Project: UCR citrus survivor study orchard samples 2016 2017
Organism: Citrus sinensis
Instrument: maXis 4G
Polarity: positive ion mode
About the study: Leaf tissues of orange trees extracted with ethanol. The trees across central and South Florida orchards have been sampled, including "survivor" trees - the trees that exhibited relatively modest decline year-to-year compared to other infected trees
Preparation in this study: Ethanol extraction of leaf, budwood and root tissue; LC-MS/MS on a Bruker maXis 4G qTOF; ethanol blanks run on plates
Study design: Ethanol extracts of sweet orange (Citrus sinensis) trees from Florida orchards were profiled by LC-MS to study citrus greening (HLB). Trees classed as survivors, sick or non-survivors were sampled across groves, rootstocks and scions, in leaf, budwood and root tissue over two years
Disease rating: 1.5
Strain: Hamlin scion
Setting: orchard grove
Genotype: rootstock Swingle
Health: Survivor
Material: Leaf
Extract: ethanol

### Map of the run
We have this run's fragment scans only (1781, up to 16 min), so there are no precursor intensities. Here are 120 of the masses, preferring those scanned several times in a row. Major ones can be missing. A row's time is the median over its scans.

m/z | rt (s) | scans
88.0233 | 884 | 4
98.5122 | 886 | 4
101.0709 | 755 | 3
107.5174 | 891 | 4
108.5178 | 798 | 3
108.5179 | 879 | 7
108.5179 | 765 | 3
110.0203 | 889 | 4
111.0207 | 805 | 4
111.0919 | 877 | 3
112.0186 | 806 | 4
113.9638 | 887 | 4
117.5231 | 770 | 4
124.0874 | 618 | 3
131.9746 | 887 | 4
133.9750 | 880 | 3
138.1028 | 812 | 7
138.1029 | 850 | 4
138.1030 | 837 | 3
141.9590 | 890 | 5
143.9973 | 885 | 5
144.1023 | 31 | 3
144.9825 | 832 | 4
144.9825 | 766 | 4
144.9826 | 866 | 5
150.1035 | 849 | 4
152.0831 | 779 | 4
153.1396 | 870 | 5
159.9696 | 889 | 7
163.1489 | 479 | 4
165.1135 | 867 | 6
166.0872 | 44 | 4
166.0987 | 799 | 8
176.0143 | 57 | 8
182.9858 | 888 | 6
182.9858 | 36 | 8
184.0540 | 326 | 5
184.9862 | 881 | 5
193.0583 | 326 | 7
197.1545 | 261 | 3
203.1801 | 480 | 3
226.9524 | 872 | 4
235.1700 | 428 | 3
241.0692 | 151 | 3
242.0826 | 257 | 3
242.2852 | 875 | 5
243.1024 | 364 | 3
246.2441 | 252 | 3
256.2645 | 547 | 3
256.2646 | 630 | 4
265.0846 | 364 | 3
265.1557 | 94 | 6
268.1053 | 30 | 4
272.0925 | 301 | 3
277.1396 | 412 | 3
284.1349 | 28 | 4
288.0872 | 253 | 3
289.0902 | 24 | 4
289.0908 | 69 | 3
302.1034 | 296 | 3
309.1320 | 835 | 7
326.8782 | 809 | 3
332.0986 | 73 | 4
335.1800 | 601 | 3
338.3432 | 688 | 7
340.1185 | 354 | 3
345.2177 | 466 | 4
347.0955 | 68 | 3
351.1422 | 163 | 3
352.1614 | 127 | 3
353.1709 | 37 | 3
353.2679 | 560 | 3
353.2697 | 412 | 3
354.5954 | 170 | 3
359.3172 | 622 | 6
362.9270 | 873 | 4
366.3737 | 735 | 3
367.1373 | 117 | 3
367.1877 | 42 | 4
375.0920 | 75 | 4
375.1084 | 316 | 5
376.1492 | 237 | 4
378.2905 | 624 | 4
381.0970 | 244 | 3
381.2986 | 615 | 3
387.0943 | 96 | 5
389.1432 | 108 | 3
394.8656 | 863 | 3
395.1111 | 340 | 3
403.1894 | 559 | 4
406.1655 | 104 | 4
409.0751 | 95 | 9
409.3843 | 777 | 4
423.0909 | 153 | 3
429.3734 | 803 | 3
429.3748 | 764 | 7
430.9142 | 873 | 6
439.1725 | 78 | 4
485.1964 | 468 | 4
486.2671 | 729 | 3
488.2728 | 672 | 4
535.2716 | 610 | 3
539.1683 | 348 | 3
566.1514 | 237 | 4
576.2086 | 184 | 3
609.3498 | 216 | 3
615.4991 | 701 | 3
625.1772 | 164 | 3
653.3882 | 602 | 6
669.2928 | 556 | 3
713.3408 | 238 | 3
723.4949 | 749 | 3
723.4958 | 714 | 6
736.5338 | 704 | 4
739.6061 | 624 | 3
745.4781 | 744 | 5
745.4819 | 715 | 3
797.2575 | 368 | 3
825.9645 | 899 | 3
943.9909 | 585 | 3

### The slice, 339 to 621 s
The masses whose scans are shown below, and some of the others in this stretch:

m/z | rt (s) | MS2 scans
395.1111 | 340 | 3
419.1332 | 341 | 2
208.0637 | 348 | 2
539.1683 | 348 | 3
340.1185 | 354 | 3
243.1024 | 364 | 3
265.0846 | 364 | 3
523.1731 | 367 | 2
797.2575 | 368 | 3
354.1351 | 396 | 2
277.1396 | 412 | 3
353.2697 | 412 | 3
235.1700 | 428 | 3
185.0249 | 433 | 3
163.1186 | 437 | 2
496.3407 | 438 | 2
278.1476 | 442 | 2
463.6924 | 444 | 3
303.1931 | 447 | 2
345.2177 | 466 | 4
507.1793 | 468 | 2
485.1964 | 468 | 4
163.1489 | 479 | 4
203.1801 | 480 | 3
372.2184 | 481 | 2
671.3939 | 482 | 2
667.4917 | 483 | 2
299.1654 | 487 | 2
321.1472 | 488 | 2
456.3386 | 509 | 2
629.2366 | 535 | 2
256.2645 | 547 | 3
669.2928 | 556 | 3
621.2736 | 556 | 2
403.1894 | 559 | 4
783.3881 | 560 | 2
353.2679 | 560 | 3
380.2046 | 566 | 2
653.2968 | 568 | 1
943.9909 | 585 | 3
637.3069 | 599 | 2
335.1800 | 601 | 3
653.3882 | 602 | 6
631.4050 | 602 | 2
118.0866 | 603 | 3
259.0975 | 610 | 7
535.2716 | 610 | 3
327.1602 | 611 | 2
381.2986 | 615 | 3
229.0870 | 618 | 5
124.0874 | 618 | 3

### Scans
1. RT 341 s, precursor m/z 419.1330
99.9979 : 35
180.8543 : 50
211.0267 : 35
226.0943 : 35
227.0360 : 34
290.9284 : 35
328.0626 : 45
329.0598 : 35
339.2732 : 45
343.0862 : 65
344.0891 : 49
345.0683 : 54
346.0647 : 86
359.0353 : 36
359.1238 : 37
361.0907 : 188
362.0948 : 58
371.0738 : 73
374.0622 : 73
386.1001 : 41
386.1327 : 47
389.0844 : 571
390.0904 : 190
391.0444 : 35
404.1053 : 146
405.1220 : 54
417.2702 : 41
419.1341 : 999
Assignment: Likely formula C21H22O9 ([M+H]+, ion C21H23O9+). Estimated probability 0.92.
Peak formulas, by exact mass: m/z 361.0907 C18H17O8+ (C3H6O lost) | m/z 371.0738 C19H15O8+ | m/z 389.0844 C19H17O9+ (C2H6 lost) | m/z 419.1341 C21H23O9+ precursor

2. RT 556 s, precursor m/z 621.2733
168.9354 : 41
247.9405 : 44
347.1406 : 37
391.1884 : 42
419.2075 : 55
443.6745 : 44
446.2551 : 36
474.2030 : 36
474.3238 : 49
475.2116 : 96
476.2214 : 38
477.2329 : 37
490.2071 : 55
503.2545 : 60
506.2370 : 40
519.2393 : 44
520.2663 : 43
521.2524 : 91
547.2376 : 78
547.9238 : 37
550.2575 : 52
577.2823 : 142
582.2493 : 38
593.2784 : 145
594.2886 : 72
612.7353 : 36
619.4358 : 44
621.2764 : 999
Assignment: Neutral losses: CO to 593.2784, CO2 to 577.2823, C6H10O4 to 475.2116. Formula: undetermined. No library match.

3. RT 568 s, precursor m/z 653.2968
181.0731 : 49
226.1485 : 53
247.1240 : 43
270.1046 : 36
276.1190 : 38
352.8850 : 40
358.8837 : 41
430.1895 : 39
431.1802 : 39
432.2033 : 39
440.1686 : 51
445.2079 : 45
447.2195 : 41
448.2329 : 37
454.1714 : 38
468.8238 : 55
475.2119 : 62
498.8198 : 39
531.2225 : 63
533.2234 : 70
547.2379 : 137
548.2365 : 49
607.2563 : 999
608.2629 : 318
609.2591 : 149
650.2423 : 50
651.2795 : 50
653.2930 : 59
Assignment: Likely formula C37H40N4O7 ([M+H]+, ion C37H41N4O7+). Estimated probability 0.93.
Peak formulas, by exact mass: m/z 247.1240 C17H15N2+ | m/z 440.1686 C24H26NO7+ | m/z 533.2234 C30H33N2O7+ | m/z 547.2379 C33H31N4O4+ | m/z 548.2365 C30H34N3O7+ | m/z 607.2563 C35H35N4O6+ (C2H6O lost) | m/z 653.2930 C37H41N4O7+ precursor

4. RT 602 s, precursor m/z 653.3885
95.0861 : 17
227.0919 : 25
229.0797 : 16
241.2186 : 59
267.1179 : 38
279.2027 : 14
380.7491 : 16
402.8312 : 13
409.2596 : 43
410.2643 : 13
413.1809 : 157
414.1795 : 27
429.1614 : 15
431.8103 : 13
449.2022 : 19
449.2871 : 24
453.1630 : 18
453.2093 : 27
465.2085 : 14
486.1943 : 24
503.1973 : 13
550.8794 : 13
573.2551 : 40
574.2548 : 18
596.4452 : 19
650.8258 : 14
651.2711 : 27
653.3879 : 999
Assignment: Likely formula C33H58O11 ([M+Na]+, ion C33H58NaO11+). This scan alone may not settle the call. Estimated probability 0.84.
Peak formulas, by exact mass: m/z 95.0861 C7H11+ | m/z 227.0919 C11H15O5+ | m/z 409.2596 C23H37O6+ | m/z 453.2093 C21H34NaO9+ | m/z 465.2085 C22H34NaO9+ | m/z 653.3879 C33H58NaO11+ precursor

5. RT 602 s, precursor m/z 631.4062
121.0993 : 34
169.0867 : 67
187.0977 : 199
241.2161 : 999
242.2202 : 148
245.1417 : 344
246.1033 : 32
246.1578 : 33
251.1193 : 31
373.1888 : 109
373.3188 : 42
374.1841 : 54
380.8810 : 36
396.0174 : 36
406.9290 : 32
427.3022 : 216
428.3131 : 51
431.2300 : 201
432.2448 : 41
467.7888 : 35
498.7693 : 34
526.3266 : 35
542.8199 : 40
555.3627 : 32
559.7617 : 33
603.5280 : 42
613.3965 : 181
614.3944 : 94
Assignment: Elutes with scan 4, and together they fit one molecule, C33H58O11, as [M+Na]+ there and [M+H]+ here. So this ion is probably C33H59O11+.
Peak formulas, by exact mass: m/z 169.0867 C9H13O3+ | m/z 187.0977 C9H15O4+ | m/z 241.2161 C15H29O2+ | m/z 427.3022 C24H43O6+ | m/z 431.2300 C21H35O9+ | m/z 613.3965 C33H57O10+ (H2O lost)

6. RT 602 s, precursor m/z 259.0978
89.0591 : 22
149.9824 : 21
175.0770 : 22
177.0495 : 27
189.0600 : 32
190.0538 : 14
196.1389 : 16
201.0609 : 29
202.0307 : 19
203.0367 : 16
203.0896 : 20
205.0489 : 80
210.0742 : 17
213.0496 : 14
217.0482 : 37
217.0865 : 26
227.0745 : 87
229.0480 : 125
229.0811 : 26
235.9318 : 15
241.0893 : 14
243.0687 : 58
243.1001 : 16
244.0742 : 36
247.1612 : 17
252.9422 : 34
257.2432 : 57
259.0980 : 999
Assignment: Likely formula C15H14O4 ([M+H]+, ion C15H15O4+).

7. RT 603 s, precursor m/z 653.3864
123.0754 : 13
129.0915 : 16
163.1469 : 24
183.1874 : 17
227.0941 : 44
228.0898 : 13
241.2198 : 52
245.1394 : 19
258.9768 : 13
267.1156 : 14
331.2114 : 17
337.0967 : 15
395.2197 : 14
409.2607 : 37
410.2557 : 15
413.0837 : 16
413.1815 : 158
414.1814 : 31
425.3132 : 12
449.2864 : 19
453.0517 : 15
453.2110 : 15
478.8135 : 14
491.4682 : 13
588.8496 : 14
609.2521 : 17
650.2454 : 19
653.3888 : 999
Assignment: Likely formula C33H58O11 ([M+Na]+, ion C33H58NaO11+). This scan alone may not settle the call. Estimated probability 0.85.
Peak formulas, by exact mass: m/z 129.0915 C7H13O2+ | m/z 245.1394 C12H21O5+ | m/z 409.2607 C23H37O6+ | m/z 413.1815 C20H29O9+ | m/z 425.3132 C21H45O8+ | m/z 453.2110 C21H34NaO9+ | m/z 653.3888 C33H58NaO11+ precursor

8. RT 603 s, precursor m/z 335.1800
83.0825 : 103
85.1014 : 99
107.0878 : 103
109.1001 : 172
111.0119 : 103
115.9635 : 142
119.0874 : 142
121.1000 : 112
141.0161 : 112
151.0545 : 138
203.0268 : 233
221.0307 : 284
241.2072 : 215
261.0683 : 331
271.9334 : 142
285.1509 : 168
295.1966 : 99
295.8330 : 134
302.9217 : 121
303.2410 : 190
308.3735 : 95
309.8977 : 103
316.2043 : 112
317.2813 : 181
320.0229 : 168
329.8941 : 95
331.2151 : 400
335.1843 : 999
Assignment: By mass alone: 85.1014 C6H13+. Formula: undetermined. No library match.

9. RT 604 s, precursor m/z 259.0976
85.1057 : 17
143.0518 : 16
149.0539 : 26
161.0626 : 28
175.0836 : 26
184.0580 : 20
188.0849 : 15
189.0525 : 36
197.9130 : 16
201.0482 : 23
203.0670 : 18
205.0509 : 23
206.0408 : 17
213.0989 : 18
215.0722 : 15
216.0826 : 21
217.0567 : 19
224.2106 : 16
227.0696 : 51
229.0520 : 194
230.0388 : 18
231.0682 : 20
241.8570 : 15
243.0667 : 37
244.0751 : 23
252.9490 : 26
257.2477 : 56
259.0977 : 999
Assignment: Ion formula probably C15H15O4+.

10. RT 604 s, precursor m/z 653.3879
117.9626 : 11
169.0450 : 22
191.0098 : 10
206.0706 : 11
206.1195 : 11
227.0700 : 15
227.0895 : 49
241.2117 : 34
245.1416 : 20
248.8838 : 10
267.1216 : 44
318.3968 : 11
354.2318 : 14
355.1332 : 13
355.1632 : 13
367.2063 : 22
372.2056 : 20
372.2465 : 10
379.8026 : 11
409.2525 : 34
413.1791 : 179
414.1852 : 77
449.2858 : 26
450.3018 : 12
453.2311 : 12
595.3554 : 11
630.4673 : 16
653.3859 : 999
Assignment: Likely formula C33H58O11 ([M+Na]+, ion C33H58NaO11+). This scan alone may not settle the call. Estimated probability 0.85.
Peak formulas, by exact mass: m/z 227.0700 C14H11O3+ | m/z 367.2063 C18H32NaO6+ | m/z 409.2525 C21H38NaO6+ | m/z 653.3859 C33H58NaO11+ precursor

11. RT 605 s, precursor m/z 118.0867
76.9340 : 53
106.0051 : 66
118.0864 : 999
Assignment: Ion formula probably C5H12NO2+. This scan alone may not settle the call.

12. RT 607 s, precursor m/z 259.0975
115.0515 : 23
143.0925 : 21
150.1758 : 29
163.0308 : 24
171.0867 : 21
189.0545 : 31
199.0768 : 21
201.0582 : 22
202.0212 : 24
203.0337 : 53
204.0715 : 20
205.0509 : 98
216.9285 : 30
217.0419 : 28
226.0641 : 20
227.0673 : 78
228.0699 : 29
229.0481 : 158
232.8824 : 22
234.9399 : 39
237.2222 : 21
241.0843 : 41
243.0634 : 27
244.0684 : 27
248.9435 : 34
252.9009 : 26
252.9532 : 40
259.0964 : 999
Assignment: [M+H]+ of C15H14O4; a weak lead is Xanthoxyletin, COc1c2c(cc3oc(=O)ccc13)OC(C)(C)C=C2 or something close to it.

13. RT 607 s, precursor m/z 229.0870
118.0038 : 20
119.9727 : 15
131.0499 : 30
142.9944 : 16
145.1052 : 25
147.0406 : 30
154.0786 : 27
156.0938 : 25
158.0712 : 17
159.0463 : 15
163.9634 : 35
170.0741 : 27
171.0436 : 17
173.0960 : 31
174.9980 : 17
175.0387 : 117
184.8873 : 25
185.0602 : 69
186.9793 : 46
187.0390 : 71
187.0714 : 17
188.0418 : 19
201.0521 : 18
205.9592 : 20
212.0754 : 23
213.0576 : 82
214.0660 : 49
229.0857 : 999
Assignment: Ion formula C14H13O3+; adduct and structure open.

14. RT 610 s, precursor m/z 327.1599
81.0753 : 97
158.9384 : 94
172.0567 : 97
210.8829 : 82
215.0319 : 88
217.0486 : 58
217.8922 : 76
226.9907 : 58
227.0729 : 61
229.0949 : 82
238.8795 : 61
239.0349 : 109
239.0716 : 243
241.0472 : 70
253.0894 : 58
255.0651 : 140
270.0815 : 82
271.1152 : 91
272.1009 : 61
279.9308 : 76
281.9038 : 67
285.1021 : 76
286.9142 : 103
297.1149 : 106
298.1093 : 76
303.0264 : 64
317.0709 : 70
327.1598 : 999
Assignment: Ion formula probably C20H23O4+.

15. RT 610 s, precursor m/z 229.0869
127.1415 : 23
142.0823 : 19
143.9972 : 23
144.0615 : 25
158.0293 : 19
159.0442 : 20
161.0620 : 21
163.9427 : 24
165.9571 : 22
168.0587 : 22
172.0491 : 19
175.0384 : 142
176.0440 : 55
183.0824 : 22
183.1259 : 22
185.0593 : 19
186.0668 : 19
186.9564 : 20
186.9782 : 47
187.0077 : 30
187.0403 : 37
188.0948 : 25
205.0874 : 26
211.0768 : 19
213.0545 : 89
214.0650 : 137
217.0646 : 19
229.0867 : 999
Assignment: Ion formula probably C14H13O3+.

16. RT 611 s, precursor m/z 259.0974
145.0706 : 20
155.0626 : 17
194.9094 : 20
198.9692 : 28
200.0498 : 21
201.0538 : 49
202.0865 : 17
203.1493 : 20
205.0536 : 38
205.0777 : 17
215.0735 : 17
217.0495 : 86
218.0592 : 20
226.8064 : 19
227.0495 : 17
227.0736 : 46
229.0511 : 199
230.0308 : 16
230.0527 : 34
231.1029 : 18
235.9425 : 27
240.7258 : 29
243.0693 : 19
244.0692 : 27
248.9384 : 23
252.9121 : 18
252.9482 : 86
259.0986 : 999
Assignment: Ion formula probably C15H15O4+.

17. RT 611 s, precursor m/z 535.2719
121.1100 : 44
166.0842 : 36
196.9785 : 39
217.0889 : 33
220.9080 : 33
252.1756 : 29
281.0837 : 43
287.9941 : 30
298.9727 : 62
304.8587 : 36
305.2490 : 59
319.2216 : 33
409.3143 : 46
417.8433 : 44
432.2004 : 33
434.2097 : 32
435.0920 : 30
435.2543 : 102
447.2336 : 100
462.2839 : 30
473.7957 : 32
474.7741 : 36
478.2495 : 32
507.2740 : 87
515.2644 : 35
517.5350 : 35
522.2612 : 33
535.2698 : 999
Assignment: Neutral losses: HF to 515.2644, CO to 507.2740. Formula: undetermined. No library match.

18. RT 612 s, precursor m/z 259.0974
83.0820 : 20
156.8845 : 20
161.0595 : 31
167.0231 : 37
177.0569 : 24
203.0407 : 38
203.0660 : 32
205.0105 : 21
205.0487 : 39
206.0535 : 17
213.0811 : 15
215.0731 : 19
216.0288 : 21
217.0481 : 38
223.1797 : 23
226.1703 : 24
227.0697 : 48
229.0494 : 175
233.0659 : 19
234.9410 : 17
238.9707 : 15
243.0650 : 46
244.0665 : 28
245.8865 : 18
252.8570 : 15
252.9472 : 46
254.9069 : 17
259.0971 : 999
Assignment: Ion formula probably C15H15O4+.

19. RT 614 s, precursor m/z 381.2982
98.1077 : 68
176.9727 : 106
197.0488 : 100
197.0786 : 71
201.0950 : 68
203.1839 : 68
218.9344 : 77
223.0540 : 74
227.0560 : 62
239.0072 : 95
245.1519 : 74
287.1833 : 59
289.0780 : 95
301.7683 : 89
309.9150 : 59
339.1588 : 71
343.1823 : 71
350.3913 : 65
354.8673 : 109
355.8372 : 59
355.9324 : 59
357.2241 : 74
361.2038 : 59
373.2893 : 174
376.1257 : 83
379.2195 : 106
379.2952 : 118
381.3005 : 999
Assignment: Ion formula probably C23H41O4+. This scan alone may not settle the call.

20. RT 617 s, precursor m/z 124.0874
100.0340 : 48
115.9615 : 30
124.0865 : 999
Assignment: Ion formula probably C6H10N3+. This scan alone may not settle the call.

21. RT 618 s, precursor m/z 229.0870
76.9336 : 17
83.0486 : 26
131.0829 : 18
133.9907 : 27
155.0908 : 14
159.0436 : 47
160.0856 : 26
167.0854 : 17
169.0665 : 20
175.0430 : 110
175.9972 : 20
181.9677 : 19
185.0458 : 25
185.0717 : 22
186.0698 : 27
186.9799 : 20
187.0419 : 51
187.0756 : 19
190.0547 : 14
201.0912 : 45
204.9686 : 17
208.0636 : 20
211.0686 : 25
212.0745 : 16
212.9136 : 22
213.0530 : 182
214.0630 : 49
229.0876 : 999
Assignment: Likely formula C14H12O3 ([M+H]+, ion C14H13O3+).

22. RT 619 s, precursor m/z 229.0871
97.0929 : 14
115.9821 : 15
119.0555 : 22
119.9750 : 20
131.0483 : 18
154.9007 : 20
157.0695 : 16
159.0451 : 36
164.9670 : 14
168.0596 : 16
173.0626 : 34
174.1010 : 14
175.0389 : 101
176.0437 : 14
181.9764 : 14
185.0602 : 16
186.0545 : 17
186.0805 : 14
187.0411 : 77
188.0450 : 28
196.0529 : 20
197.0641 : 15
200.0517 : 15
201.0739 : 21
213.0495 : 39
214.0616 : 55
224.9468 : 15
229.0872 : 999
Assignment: Ion formula probably C14H13O3+.

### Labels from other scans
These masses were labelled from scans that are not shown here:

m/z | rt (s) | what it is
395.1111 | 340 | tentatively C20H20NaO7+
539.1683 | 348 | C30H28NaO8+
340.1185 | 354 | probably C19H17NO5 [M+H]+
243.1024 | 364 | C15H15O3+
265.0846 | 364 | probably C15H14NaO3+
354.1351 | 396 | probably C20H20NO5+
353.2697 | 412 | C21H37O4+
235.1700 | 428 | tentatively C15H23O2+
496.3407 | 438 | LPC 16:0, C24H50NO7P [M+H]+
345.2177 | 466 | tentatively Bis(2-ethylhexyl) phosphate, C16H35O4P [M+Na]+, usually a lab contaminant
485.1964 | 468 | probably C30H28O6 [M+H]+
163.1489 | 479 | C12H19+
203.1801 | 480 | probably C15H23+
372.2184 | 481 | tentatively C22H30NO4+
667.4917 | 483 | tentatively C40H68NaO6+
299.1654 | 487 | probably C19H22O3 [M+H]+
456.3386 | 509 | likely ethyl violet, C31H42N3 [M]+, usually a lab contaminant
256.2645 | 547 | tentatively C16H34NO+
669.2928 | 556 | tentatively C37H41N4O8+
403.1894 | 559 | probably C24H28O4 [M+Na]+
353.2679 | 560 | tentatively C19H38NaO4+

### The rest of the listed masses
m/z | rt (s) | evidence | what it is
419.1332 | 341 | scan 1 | probably C21H22O9 [M+H]+
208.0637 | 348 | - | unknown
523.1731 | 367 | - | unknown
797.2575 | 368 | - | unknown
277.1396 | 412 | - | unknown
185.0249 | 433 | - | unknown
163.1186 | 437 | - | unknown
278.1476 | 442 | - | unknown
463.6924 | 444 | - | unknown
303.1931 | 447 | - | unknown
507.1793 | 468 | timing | probably [M+Na]+ of the molecule that gives 485.1964 (C30H28O6)
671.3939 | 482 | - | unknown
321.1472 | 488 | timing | probably [M+Na]+ of the molecule that gives 299.1654 (C19H22O3)
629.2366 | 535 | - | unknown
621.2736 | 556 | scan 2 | unknown
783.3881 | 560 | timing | probably [2M+Na]+ of the molecule that gives 403.1894 (C24H28O4)
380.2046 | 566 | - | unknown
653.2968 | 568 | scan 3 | probably C37H40N4O7 [M+H]+
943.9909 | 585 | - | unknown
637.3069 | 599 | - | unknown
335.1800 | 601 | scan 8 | unknown
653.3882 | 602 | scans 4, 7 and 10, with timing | probably [M+Na]+ of the molecule that gives 631.4050 (C33H58O11)
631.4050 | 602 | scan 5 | probably C33H58O11 [M+H]+
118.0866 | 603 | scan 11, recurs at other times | tentatively C5H12NO2+ (perhaps background, or a peak's tail)
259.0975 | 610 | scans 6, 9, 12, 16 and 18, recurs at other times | tentatively Xanthoxyletin or an isomer, C15H14O4 [M+H]+ (perhaps background, or a peak's tail)
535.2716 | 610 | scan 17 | unknown
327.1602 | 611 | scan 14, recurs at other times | tentatively C20H23O4+ (perhaps background, or a peak's tail)
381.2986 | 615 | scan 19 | tentatively C23H41O4+
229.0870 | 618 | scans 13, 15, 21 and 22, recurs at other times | probably C14H12O3 [M+H]+ (perhaps background, or a peak's tail)
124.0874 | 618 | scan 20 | tentatively C6H10N3+

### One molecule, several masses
- At 468 s, 2 masses probably come from one molecule, C30H28O6: 485.1964 [M+H]+ and 507.1793 [M+Na]+.
- At 487 s, 2 masses probably come from one molecule, C19H22O3: 299.1654 [M+H]+ and 321.1472 [M+Na]+.
- At 559 s, 2 masses probably come from one molecule, C24H28O4: 403.1894 [M+Na]+ and 783.3881 [2M+Na]+.
- At 602 s, 2 masses probably come from one molecule, C33H58O11: 631.4050 [M+H]+ and 653.3882 [M+Na]+.